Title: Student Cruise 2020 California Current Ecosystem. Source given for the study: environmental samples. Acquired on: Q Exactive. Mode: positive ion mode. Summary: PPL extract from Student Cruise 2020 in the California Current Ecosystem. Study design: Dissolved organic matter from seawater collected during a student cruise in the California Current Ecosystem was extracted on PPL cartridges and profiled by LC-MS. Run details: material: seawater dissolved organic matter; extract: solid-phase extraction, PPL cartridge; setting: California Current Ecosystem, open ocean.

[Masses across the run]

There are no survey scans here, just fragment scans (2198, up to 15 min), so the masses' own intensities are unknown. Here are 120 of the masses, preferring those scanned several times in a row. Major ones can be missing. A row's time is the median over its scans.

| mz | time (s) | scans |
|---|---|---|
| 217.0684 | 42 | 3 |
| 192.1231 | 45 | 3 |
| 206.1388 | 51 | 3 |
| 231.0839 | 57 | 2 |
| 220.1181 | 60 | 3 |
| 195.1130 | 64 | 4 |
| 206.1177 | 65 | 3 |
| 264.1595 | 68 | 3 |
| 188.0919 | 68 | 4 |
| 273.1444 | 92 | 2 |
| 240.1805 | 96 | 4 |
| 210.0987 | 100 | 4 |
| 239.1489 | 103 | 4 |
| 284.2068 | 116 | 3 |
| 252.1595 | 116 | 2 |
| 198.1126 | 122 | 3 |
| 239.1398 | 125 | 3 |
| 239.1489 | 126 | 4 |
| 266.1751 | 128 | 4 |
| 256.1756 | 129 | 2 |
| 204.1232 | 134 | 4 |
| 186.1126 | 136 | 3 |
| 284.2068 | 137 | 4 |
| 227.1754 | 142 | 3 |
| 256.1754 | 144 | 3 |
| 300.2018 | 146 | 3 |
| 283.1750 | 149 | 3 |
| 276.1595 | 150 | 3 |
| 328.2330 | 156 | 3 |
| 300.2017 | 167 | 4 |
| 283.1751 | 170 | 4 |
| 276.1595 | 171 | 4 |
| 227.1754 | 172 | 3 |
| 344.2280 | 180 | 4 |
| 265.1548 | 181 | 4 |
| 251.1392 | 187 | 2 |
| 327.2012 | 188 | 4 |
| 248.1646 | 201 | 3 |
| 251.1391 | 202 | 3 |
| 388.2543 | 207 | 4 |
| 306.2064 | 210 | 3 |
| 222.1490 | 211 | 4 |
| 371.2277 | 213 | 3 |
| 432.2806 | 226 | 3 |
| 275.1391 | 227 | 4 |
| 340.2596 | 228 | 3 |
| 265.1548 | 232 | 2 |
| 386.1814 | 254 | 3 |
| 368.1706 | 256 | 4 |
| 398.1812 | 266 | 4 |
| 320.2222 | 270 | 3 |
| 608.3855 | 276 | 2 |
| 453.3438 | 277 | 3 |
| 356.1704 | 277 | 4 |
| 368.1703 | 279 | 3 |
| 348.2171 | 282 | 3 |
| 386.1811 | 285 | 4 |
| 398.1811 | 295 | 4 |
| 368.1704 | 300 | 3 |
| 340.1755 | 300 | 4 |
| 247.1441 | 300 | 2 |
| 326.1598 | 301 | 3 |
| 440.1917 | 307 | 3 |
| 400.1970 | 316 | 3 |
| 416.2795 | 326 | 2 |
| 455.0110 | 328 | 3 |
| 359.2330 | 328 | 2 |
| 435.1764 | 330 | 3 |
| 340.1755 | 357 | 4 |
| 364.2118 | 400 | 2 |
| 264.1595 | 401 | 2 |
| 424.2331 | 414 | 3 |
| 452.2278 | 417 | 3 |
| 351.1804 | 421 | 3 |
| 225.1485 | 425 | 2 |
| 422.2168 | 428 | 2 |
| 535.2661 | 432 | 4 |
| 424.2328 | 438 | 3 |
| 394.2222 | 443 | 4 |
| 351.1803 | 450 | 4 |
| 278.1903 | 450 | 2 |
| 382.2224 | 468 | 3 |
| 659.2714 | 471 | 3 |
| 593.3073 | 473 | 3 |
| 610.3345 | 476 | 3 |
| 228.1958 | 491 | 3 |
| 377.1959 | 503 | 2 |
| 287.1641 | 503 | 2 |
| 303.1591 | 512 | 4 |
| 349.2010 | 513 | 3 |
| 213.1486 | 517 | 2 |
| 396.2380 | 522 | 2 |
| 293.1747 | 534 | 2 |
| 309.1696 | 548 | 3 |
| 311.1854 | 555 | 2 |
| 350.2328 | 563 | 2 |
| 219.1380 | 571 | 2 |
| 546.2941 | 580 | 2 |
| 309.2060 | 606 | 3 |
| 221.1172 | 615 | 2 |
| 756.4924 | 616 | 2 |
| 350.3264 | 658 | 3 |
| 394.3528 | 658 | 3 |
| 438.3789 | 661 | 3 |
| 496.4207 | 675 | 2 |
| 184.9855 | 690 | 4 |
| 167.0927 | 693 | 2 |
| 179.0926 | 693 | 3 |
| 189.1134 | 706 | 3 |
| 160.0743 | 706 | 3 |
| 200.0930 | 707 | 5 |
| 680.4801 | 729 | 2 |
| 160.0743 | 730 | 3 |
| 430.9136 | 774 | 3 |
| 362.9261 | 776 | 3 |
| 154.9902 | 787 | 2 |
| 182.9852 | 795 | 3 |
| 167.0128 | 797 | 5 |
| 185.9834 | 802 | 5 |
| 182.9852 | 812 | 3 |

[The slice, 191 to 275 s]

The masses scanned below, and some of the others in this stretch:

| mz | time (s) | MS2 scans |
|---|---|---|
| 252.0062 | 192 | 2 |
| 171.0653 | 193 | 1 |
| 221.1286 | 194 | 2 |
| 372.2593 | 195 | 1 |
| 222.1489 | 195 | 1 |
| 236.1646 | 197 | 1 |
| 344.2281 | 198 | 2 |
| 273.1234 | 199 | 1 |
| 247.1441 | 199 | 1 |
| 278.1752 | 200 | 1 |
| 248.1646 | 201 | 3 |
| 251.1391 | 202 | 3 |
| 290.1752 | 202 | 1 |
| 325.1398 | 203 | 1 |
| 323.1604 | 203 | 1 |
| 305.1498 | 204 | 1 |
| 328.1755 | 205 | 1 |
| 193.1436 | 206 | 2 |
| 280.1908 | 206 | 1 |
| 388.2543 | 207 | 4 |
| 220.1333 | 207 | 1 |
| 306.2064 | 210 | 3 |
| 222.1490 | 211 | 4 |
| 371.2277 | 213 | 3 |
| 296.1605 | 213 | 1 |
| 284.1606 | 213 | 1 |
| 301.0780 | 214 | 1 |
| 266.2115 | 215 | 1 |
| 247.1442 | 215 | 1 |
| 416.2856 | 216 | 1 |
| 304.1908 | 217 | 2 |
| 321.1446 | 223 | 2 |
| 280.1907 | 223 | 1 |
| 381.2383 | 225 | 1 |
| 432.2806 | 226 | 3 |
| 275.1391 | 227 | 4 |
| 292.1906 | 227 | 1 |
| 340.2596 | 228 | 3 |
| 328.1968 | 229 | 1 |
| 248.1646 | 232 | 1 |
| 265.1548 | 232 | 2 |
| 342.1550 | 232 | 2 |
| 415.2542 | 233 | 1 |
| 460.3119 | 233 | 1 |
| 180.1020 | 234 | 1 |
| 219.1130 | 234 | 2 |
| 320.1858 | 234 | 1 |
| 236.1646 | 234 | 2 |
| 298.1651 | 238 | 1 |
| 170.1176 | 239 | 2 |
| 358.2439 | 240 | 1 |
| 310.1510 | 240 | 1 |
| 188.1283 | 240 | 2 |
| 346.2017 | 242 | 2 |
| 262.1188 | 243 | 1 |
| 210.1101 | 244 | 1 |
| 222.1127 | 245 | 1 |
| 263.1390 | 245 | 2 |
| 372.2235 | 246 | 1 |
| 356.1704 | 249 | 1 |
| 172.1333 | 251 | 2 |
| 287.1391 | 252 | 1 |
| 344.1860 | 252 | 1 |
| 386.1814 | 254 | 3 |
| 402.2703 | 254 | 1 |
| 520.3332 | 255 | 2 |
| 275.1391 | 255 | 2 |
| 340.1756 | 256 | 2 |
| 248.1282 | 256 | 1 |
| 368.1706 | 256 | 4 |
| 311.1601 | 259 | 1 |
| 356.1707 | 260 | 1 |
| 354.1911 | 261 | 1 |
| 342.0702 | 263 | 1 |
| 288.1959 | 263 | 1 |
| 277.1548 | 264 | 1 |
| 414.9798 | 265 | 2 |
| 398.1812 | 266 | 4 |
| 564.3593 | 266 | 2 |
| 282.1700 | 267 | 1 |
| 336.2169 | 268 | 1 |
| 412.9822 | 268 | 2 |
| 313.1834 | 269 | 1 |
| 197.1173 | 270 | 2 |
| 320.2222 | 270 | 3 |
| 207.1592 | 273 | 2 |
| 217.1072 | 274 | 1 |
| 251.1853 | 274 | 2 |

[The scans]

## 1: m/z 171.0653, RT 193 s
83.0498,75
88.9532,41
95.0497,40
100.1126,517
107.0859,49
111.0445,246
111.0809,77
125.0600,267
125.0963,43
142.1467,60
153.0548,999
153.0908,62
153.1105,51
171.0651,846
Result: Ion C8H11O4+, likely [M+H]+ of C8H10O4; structure open.
Annotated peaks:
  83.0498 C5H7O+ (C3H4O3 lost)
  111.0445 C6H7O2+ (C2H4O2 lost)
  125.0600 C7H9O2+ (CH2O2 lost)
  153.0548 C8H9O3+ (H2O lost)
  171.0651 C8H11O4+ (precursor)

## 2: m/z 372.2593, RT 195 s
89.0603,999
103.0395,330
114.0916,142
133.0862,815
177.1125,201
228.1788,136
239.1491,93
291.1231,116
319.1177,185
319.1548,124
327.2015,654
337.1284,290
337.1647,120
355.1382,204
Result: Ion C16H38NO8+, likely [M+NH4]+ of C16H34O8; structure open.
Candidates for C16H34O8 [M+NH4]+, with the chance of each:
  CCOCCOCCOCCOCCOCCOCCOCCO (20%)
  none of these (80%)
Annotated peaks:
  89.0603 C4H9O2+
  103.0395 C4H7O3+
  177.1125 C8H17O4+
  239.1491 C10H23O6+
  327.2015 C14H31O8+ (C2H7N lost)

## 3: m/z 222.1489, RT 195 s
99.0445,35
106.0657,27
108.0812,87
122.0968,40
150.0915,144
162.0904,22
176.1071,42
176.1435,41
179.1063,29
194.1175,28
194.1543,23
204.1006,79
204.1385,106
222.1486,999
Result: The ion is C13H20NO2+.
Annotated peaks:
  99.0445 C5H7O2+
  106.0657 C7H8N+
  108.0812 C7H10N+
  122.0968 C8H12N+
  150.0915 C9H12NO+ (C4H8O lost)
  176.1071 C11H14NO+ (C2H6O lost)
  176.1435 C12H18N+ (CH2O2 lost)
  179.1063 C11H15O2+ (C2H5N lost)
  194.1175 C11H16NO2+ (C2H4 lost)
  194.1543 C12H20NO+ (CO lost)
  204.1385 C13H18NO+ (H2O lost)
  222.1486 C13H20NO2+ (precursor)

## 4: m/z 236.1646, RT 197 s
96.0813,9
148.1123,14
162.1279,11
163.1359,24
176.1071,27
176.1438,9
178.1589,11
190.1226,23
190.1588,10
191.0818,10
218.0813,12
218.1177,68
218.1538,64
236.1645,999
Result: The ion is C14H22NO2+.
Annotated peaks:
  96.0813 C6H10N+
  148.1123 C10H14N+ (C4H8O2 lost)
  162.1279 C11H16N+ (C3H6O2 lost)
  163.1359 C11H17N+•
  176.1071 C11H14NO+ (C3H8O lost)
  176.1438 C12H18N+ (C2H4O2 lost)
  178.1589 C12H20N+ (C2H2O2 lost)
  190.1226 C12H16NO+ (C2H6O lost)
  190.1588 C13H20N+ (CH2O2 lost)
  218.1538 C14H20NO+ (H2O lost)
  236.1645 C14H22NO2+ (precursor)

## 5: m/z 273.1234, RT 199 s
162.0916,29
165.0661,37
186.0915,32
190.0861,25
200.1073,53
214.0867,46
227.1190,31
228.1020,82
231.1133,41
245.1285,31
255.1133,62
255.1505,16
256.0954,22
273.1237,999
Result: The ion is C15H17N2O3+.
Annotated peaks:
  162.0916 C10H12NO+
  165.0661 C8H9N2O2+
  186.0915 C12H12NO+ (C3H5NO2 lost)
  190.0861 C11H12NO2+ (C4H5NO lost)
  200.1073 C13H14NO+ (C2H3NO2 lost)
  214.0867 C13H12NO2+ (C2H5NO lost)
  227.1190 C14H15N2O+ (CH2O2 lost)
  228.1020 C14H14NO2+ (CH3NO lost)
  231.1133 C13H15N2O2+ (C2H2O lost)
  245.1285 C14H17N2O2+ (CO lost)
  255.1133 C15H15N2O2+ (H2O lost)
  273.1237 C15H17N2O3+ (precursor)

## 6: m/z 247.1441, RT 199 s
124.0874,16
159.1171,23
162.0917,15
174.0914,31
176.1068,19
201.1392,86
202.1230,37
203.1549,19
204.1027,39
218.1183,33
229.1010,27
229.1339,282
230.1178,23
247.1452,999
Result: The ion is C14H19N2O2+.
Annotated peaks:
  159.1171 C12H15+ (C2H4N2O2 lost)
  162.0917 C10H12NO+ (C4H7NO lost)
  174.0914 C11H12NO+ (C3H7NO lost)
  176.1068 C11H14NO+ (C3H5NO lost)
  201.1392 C13H17N2+ (CH2O2 lost)
  202.1230 C13H16NO+ (CH3NO lost)
  203.1549 C13H19N2+ (CO2 lost)
  204.1027 C12H14NO2+ (C2H5N lost)
  218.1183 C13H16NO2+ (CH3N lost)
  229.1339 C14H17N2O+ (H2O lost)
  230.1178 C14H16NO2+ (NH3 lost)
  247.1452 C14H19N2O2+ (precursor)

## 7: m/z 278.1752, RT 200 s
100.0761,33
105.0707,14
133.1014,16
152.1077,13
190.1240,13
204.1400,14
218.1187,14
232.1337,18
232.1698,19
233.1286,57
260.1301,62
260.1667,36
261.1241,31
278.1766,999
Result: The ion is C16H24NO3+.
Annotated peaks:
  100.0761 C5H10NO+
  105.0707 C8H9+
  152.1077 C9H14NO+
  190.1240 C12H16NO+ (C4H8O2 lost)
  218.1187 C13H16NO2+ (C3H8O lost)
  232.1337 C14H18NO2+ (C2H6O lost)
  232.1698 C15H22NO+ (CH2O2 lost)
  278.1766 C16H24NO3+ (precursor)

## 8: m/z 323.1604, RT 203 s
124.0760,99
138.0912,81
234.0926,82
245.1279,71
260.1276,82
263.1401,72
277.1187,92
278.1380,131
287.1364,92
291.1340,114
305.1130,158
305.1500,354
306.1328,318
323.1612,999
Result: The ion is C16H23N2O5+.
Annotated peaks:
  124.0760 C7H10NO+
  138.0912 C8H12NO+
  234.0926 C16H12NO+
  263.1401 C14H19N2O3+ (C2H4O2 lost)
  277.1187 C14H17N2O4+ (C2H6O lost)
  291.1340 C15H19N2O4+ (CH4O lost)
  305.1500 C16H21N2O4+ (H2O lost)
  323.1612 C16H23N2O5+ (precursor)

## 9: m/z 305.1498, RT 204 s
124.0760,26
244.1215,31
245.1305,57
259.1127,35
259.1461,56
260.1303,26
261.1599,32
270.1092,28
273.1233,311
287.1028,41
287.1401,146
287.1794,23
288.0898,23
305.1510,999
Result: The ion is C16H21N2O4+.
Annotated peaks:
  124.0760 C7H10NO+
  261.1599 C15H21N2O2+ (CO2 lost)
  273.1233 C15H17N2O3+ (CH4O lost)
  287.1401 C16H19N2O3+ (H2O lost)
  305.1510 C16H21N2O4+ (precursor)

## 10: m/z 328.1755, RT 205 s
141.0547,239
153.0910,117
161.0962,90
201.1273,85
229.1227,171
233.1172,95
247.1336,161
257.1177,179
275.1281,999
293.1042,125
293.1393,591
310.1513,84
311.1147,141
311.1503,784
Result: Ion C16H26NO6+, likely [M+NH4]+ of C16H22O6; structure open.
Annotated peaks:
  141.0547 C7H9O3+
  153.0910 C9H13O2+
  161.0962 C11H13O+
  201.1273 C14H17O+
  229.1227 C15H17O2+
  233.1172 C14H17O3+
  247.1336 C15H19O3+
  257.1177 C16H17O3+
  275.1281 C16H19O4+ (2 H2O + NH3 lost)
  293.1393 C16H21O5+ (H2O + NH3 lost)
  311.1503 C16H23O6+ (NH3 lost)

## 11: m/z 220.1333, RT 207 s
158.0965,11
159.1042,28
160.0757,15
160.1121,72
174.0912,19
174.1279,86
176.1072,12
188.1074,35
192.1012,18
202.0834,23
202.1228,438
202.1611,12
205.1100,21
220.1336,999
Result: The ion is C13H18NO2+.
Annotated peaks:
  160.1121 C11H14N+ (C2H4O2 lost)
  174.0912 C11H12NO+ (C2H6O lost)
  174.1279 C12H16N+ (CH2O2 lost)
  188.1074 C12H14NO+ (CH4O lost)
  202.1228 C13H16NO+ (H2O lost)
  220.1336 C13H18NO2+ (precursor)

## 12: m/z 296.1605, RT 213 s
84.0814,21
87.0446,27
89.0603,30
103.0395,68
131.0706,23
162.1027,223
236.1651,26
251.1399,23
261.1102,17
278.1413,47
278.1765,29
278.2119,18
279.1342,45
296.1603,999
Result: Best ion formula, uncertain: C14H22N3O4+.
Annotated peaks:
  84.0814 C5H10N+
  87.0446 C4H7O2+
  103.0395 C4H7O3+
  131.0706 C6H11O3+
  162.1027 C9H12N3+
  251.1399 C13H19N2O3+ (CH3NO lost)
  279.1342 C14H19N2O4+ (NH3 lost)
  296.1603 C14H22N3O4+ (precursor)

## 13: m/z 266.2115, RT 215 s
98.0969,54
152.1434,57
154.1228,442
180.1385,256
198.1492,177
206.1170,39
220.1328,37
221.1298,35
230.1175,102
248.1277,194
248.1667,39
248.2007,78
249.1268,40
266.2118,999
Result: The ion is C16H28NO2+.
Annotated peaks:
  98.0969 C6H12N+
  152.1434 C10H18N+
  154.1228 C9H16NO+
  180.1385 C11H18NO+ (C5H10O lost)
  198.1492 C11H20NO2+ (C5H8 lost)
  266.2118 C16H28NO2+ (precursor)

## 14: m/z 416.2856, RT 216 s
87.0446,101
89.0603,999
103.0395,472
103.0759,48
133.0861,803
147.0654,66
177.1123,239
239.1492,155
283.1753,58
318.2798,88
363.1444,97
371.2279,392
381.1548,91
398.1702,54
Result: Ion C18H42NO9+, likely [M+NH4]+ of C18H38O9; structure open. Likely class: Organooxygen compounds.
Annotated peaks:
  87.0446 C4H7O2+
  89.0603 C4H9O2+
  103.0395 C4H7O3+
  103.0759 C5H11O2+
  147.0654 C6H11O4+
  177.1123 C8H17O4+
  239.1492 C10H23O6+
  283.1753 C12H27O7+
  371.2279 C16H35O9+ (C2H7N lost)

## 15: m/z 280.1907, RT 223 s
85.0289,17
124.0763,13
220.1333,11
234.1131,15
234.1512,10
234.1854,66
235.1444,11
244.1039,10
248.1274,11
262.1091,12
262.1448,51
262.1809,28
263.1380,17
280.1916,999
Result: The ion is C16H26NO3+.
Annotated peaks:
  85.0289 C4H5O2+
  124.0763 C7H10NO+
  220.1333 C13H18NO2+ (C3H8O lost)
  234.1854 C15H24NO+ (CH2O2 lost)
  262.1809 C16H24NO2+ (H2O lost)
  280.1916 C16H26NO3+ (precursor)

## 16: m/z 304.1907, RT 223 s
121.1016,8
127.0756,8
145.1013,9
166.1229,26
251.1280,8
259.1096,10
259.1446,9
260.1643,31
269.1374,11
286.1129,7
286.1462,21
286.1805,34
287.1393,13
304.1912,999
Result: The ion is C18H26NO3+.
Annotated peaks:
  127.0756 C7H11O2+
  166.1229 C10H16NO+
  286.1805 C18H24NO2+ (H2O lost)
  304.1912 C18H26NO3+ (precursor)

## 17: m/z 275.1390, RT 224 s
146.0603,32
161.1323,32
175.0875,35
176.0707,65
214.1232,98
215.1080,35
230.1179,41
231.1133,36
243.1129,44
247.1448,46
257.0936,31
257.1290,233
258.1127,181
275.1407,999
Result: The ion is C15H19N2O3+.
Annotated peaks:
  146.0603 C9H8NO+
  161.1323 C12H17+
  175.0875 C10H11N2O+
  176.0707 C10H10NO2+ (C5H9NO lost)
  214.1232 C14H16NO+ (CH3NO2 lost)
  215.1080 C14H15O2+ (CH4N2O lost)
  230.1179 C14H16NO2+ (CH3NO lost)
  231.1133 C13H15N2O2+ (C2H4O lost)
  243.1129 C14H15N2O2+ (CH4O lost)
  247.1448 C14H19N2O2+ (CO lost)
  257.1290 C15H17N2O2+ (H2O lost)
  258.1127 C15H16NO3+ (NH3 lost)
  275.1407 C15H19N2O3+ (precursor)

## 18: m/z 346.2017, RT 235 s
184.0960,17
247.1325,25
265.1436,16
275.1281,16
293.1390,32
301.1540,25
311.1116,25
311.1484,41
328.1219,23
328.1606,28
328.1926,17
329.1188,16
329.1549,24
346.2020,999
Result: Best ion formula, uncertain: C20H28NO4+.

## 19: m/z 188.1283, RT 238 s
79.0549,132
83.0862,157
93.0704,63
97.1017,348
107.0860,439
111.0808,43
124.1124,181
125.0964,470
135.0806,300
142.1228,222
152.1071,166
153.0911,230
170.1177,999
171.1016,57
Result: [M+H]+ of C9H17NO3; best candidate, uncertain: 9-amino-9-oxononanoic acid, NC(=O)CCCCCCCC(=O)O.
Candidates for C9H17NO3 [M+H]+, with the chance of each:
  9-amino-9-oxononanoic acid, NC(=O)CCCCCCCC(=O)O (53%)
  8-amino-7-oxononanoic acid, CC(N)C(=O)CCCCCC(=O)O (7%)
  8-amino-2-methyl-8-oxooctanoic acid, CC(CCCCCC(N)=O)C(=O)O (5%)
  none of these (35%)
Annotated peaks:
  79.0549 C6H7+
  83.0862 C6H11+
  93.0704 C7H9+
  97.1017 C7H13+ (C2H5NO3 lost)
  107.0860 C8H11+
  111.0808 C7H11O+ (C2H7NO2 lost)
  124.1124 C8H14N+ (CH2O2 + H2O lost)
  125.0964 C8H13O+ (CH5NO2 lost)
  135.0806 C9H11O+ (2 H2O + NH3 lost)
  142.1228 C8H16NO+ (CH2O2 lost)
  152.1071 C9H14NO+ (2 H2O lost)
  153.0911 C9H13O2+ (H2O + NH3 lost)
  170.1177 C9H16NO2+ (H2O lost)
  171.1016 C9H15O3+ (NH3 lost)

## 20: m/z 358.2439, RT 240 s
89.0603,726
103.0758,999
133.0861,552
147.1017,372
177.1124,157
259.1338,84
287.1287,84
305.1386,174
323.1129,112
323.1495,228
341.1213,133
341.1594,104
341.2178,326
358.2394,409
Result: Tentatively COCCOCCOCCOCCOCCOCCOCCO or a related isomer (C15H32O8, [M+NH4]+).
Candidates for C15H32O8 [M+NH4]+, with the chance of each:
  COCCOCCOCCOCCOCCOCCOCCO (40%)
  none of these (60%)
Annotated peaks:
  89.0603 C4H9O2+
  103.0758 C5H11O2+
  147.1017 C7H15O3+
  177.1124 C8H17O4+
  341.2178 C15H33O8+ (NH3 lost)

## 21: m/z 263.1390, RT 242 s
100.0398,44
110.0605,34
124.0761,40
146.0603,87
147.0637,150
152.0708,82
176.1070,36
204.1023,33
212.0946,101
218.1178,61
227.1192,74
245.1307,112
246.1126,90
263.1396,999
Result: The ion is C14H19N2O3+.
Annotated peaks:
  100.0398 C4H6NO2+
  110.0605 C6H8NO+
  124.0761 C7H10NO+
  146.0603 C9H8NO+
  152.0708 C8H10NO2+
  176.1070 C11H14NO+ (C3H5NO2 lost)
  204.1023 C12H14NO2+ (C2H5NO lost)
  212.0946 C13H12N2O+•
  218.1178 C13H16NO2+ (CH3NO lost)
  227.1192 C14H15N2O+ (2 H2O lost)
  246.1126 C14H16NO3+ (NH3 lost)
  263.1396 C14H19N2O3+ (precursor)

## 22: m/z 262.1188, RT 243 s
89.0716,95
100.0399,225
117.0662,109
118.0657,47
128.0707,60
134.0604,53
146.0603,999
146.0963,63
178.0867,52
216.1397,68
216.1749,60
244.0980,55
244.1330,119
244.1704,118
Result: Ion C13H16N3O3+, likely [M+H]+ of C13H15N3O3; structure open.
Annotated peaks:
  89.0716 C3H9N2O+
  100.0399 C4H6NO2+
  117.0662 C4H9N2O2+
  118.0657 C8H8N+
  128.0707 C6H10NO2+
  134.0604 C8H8NO+
  146.0603 C9H8NO+
  146.0963 C10H12N+
  178.0867 C10H12NO2+ (C3H4N2O lost)

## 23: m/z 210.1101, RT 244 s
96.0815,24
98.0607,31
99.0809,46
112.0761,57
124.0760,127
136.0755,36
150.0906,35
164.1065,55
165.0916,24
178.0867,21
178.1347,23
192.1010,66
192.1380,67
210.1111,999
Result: Comes out with scan 19, and together they fit one molecule, C9H17NO3, as [M+H]+ there and [M+Na]+ here. That would make the ion C9H17NNaO3+.
Annotated peaks:
  96.0815 C6H10N+
  98.0607 C5H8NO+
  99.0809 C6H11O+
  112.0761 C6H10NO+ (C3H7NaO2 lost)
  124.0760 C7H10NO+
  136.0755 C8H10NO+
  192.1010 C9H15NNaO2+ (H2O lost)
  210.1111 C9H17NNaO3+ (precursor)

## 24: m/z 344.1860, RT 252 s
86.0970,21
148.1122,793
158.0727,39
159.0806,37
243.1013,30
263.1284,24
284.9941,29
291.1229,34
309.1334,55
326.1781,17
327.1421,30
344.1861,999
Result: Best ion formula, uncertain: C20H26NO4+.
Annotated peaks:
  148.1122 C10H14N+
  159.0806 C11H11O+
  344.1861 C20H26NO4+ (precursor)

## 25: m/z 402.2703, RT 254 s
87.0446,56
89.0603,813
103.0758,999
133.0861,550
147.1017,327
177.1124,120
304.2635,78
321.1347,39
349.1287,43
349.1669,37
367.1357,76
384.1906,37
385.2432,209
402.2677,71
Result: [M+NH4]+ of C17H36O9, probably COCCOCCOCCOCCOCCOCCOCCOCCO.
Candidates for C17H36O9 [M+NH4]+, with the chance of each:
  COCCOCCOCCOCCOCCOCCOCCOCCO (75%)
  none of these (25%)
Annotated peaks:
  87.0446 C4H7O2+
  89.0603 C4H9O2+
  103.0758 C5H11O2+
  147.1017 C7H15O3+
  177.1124 C8H17O4+
  385.2432 C17H37O9+ (NH3 lost)
  402.2677 C17H40NO9+ (precursor)

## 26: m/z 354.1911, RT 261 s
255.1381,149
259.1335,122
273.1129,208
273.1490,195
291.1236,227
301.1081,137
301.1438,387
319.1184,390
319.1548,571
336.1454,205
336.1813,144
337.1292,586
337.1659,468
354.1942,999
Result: The ion is C18H28NO6+.
Annotated peaks:
  255.1381 C17H19O2+
  259.1335 C16H19O3+
  273.1129 C16H17O4+
  273.1490 C17H21O3+
  291.1236 C16H19O5+
  301.1438 C18H21O4+ (2 H2O + NH3 lost)
  319.1548 C18H23O5+ (H2O + NH3 lost)
  336.1813 C18H26NO5+ (H2O lost)
  337.1659 C18H25O6+ (NH3 lost)
  354.1942 C18H28NO6+ (precursor)

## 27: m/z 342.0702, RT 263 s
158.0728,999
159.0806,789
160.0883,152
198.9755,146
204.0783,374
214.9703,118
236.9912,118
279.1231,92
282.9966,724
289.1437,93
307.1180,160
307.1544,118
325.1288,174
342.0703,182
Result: Best ion formula, uncertain: C15H21BrNO3+.
Annotated peaks:
  158.0728 C11H10O+•
  159.0806 C11H11O+
  160.0883 C11H12O+•
  198.9755 C8H8BrO+
  204.0783 C12H12O3+•
  214.9703 C8H8BrO2+
  236.9912 C11H10BrO+
  282.9966 C12H12BrO3+ (C3H9N lost)
  342.0703 C15H21BrNO3+ (precursor)

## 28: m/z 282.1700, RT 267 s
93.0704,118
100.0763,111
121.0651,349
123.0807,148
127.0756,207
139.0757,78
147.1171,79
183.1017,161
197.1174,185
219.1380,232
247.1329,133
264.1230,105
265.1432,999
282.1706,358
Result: Ion C15H24NO4+, likely [M+NH4]+ of C15H20O4; structure open.
Annotated peaks:
  93.0704 C7H9+
  121.0651 C8H9O+
  123.0807 C8H11O+
  127.0756 C7H11O2+
  139.0757 C8H11O2+
  147.1171 C11H15+
  183.1017 C10H15O3+ (C5H9NO lost)
  197.1174 C11H17O3+ (C4H7NO lost)
  219.1380 C14H19O2+ (CH5NO2 lost)
  247.1329 C15H19O3+ (H2O + NH3 lost)
  282.1706 C15H24NO4+ (precursor)

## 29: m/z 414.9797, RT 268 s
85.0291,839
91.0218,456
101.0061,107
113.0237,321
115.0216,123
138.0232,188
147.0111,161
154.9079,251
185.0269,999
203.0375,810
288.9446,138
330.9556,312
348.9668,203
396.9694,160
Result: Mass differences fit H2O to 396.9694. Low-mass fragments fit 113.0237 C5H5O3+, 85.0291 C4H5O2+.

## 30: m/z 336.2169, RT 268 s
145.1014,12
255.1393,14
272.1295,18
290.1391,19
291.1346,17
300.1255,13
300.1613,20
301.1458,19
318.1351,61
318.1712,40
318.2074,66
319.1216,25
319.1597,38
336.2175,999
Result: Best ion formula, uncertain: C19H30NO4+.

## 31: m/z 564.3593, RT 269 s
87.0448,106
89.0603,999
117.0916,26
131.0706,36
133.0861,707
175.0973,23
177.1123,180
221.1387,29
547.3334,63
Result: Level 3: C24H50O13 | [M+NH4]+ | dodecaethylene glycol or isomer | OCCOCCOCCOCCOCCOCCOCCOCCOCCOCCOCCOCCO.
Annotated peaks:
  87.0448 C4H7O2+
  89.0603 C4H9O2+
  117.0916 C6H13O2+
  131.0706 C6H11O3+
  175.0973 C8H15O4+
  177.1123 C8H17O4+
  221.1387 C10H21O5+
  547.3334 C24H51O13+ (NH3 lost)

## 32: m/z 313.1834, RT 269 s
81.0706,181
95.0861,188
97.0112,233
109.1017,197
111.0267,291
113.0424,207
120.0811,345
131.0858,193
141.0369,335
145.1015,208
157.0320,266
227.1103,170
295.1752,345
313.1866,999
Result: Low-mass fragments fit 109.1017 C8H13+, 95.0861 C7H11+, 81.0706 C6H9+.

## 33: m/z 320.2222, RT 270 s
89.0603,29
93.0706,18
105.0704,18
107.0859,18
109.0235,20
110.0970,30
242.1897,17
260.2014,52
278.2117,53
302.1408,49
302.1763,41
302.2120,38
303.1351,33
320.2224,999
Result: The ion is C19H30NO3+.
Annotated peaks:
  93.0706 C7H9+
  105.0704 C8H9+
  107.0859 C8H11+
  110.0970 C7H12N+
  260.2014 C17H26NO+ (C2H4O2 lost)
  278.2117 C17H28NO2+ (C2H2O lost)
  302.2120 C19H28NO2+ (H2O lost)
  320.2224 C19H30NO3+ (precursor)

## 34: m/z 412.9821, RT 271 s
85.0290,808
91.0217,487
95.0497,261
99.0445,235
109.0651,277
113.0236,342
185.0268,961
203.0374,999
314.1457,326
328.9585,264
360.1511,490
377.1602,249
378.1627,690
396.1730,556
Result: Low-mass fragments fit 113.0236 C5H5O3+, 109.0651 C7H9O+, 99.0445 C5H7O2+, 95.0497 C6H7O+, 85.0290 C4H5O2+.

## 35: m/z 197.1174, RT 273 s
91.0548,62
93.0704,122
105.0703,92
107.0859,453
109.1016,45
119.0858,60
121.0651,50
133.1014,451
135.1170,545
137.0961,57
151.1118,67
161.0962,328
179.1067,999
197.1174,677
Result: Level 2: Loliolide | C11H16O3 | [M+H]+ | CC1(C)CC(O)CC2(C)OC(=O)C=C12 No standard was run, so an isomer is possible.
Annotated peaks:
  91.0548 C7H7+
  93.0704 C7H9+
  105.0703 C8H9+ (C3H8O3 lost)
  107.0859 C8H11+ (C3H6O3 lost)
  109.1016 C8H13+ (C3H4O3 lost)
  119.0858 C9H11+ (C2H6O3 lost)
  121.0651 C8H9O+ (C3H8O2 lost)
  135.1170 C10H15+ (CH2O3 lost)
  137.0961 C9H13O+ (C2H4O2 lost)
  151.1118 C10H15O+ (CH2O2 lost)
  161.0962 C11H13O+ (2 H2O lost)
  179.1067 C11H15O2+ (H2O lost)
  197.1174 C11H17O3+ (precursor)

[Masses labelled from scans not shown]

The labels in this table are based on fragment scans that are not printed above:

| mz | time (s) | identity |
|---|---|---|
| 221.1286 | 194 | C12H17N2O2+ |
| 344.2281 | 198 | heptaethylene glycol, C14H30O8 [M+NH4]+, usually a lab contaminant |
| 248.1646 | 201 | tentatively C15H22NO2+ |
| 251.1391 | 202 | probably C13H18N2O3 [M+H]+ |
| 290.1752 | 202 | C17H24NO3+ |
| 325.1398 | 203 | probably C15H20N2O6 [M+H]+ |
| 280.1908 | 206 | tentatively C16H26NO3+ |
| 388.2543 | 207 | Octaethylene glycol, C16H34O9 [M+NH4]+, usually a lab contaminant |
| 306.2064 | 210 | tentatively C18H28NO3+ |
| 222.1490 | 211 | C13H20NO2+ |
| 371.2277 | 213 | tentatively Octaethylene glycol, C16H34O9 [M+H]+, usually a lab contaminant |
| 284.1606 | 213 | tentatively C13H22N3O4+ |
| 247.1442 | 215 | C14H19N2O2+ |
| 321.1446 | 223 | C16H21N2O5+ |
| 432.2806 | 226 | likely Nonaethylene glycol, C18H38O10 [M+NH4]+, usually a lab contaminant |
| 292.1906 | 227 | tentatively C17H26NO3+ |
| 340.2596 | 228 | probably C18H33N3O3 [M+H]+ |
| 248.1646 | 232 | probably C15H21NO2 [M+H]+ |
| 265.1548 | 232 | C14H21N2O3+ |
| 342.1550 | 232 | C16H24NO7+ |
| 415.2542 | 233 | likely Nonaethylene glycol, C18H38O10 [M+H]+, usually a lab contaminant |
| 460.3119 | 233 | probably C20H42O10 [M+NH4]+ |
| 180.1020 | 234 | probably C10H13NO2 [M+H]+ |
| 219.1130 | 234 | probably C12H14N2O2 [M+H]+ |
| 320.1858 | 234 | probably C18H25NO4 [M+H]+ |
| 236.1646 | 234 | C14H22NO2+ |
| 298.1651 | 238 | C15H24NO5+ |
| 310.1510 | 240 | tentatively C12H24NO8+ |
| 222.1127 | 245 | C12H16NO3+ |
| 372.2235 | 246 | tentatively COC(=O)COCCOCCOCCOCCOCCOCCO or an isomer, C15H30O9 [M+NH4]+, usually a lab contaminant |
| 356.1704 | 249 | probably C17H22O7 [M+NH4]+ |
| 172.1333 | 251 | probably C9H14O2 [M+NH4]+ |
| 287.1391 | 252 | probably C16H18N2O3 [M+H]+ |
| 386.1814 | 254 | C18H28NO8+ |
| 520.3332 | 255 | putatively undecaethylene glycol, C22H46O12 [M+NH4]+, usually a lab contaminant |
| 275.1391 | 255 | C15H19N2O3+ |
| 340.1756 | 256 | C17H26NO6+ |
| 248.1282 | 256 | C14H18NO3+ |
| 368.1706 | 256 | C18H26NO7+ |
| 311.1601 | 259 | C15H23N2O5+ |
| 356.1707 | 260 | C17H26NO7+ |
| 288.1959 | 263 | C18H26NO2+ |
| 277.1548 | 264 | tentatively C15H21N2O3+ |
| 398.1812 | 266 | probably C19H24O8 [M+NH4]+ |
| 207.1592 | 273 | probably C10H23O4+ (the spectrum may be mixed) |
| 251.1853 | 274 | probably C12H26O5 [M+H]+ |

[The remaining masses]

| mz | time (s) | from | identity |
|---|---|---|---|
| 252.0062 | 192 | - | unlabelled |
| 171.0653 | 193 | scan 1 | probably C8H10O4 [M+H]+ |
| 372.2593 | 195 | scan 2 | probably C16H34O8 [M+NH4]+ |
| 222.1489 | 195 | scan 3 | C13H20NO2+ |
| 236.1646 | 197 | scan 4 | C14H22NO2+ |
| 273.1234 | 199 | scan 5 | C15H17N2O3+ |
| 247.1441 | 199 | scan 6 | C14H19N2O2+ |
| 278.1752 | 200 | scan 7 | C16H24NO3+ |
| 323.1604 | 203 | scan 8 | C16H23N2O5+ |
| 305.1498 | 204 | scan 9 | C16H21N2O4+ |
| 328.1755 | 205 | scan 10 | probably C16H22O6 [M+NH4]+ |
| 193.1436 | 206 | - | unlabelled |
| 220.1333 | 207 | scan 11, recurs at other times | C13H18NO2+ (perhaps background, or a peak's tail) |
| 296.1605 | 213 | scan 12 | tentatively C14H22N3O4+ |
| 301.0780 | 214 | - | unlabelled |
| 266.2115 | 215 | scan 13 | C16H28NO2+ |
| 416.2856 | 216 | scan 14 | probably C18H38O9 [M+NH4]+ |
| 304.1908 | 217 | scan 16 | C18H26NO3+ |
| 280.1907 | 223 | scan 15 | C16H26NO3+ |
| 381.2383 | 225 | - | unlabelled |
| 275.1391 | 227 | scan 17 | C15H19N2O3+ |
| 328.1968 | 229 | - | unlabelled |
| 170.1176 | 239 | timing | probably [M+H-H2O]+ of the molecule that gives 188.1283 (tentatively 9-amino-9-oxononanoic acid) |
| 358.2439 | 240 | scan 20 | tentatively COCCOCCOCCOCCOCCOCCOCCO or an isomer, C15H32O8 [M+NH4]+, usually a lab contaminant |
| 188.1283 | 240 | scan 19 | tentatively 9-amino-9-oxononanoic acid, C9H17NO3 [M+H]+ |
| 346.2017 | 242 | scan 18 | tentatively C20H28NO4+ |
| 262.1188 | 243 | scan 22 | probably C13H15N3O3 [M+H]+ |
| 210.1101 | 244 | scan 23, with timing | probably [M+Na]+ of the molecule that gives 188.1283 (tentatively 9-amino-9-oxononanoic acid) |
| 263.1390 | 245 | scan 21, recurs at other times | C14H19N2O3+ (perhaps background, or a peak's tail) |
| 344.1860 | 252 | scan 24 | tentatively C20H26NO4+ |
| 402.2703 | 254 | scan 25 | likely COCCOCCOCCOCCOCCOCCOCCOCCO, C17H36O9 [M+NH4]+, usually a lab contaminant |
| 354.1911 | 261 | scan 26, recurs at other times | C18H28NO6+ (perhaps background, or a peak's tail) |
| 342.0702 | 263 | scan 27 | tentatively C15H21BrNO3+ |
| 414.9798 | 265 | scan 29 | unlabelled |
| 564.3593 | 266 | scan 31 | tentatively dodecaethylene glycol or an isomer, C24H50O13 [M+NH4]+, usually a lab contaminant |
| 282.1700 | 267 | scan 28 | probably C15H20O4 [M+NH4]+ |
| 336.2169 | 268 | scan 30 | tentatively C19H30NO4+ |
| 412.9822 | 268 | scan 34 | unlabelled |
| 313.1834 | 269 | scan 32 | unlabelled |
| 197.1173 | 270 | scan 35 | putatively Loliolide, C11H16O3 [M+H]+ |
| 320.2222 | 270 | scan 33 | C19H30NO3+ |
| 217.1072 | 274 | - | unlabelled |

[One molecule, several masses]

- At 240 s, 3 masses probably come from one molecule, tentatively 9-amino-9-oxononanoic acid (C9H17NO3): 188.1283 [M+H]+, 210.1101 [M+Na]+ and 170.1176 [M+H-H2O]+.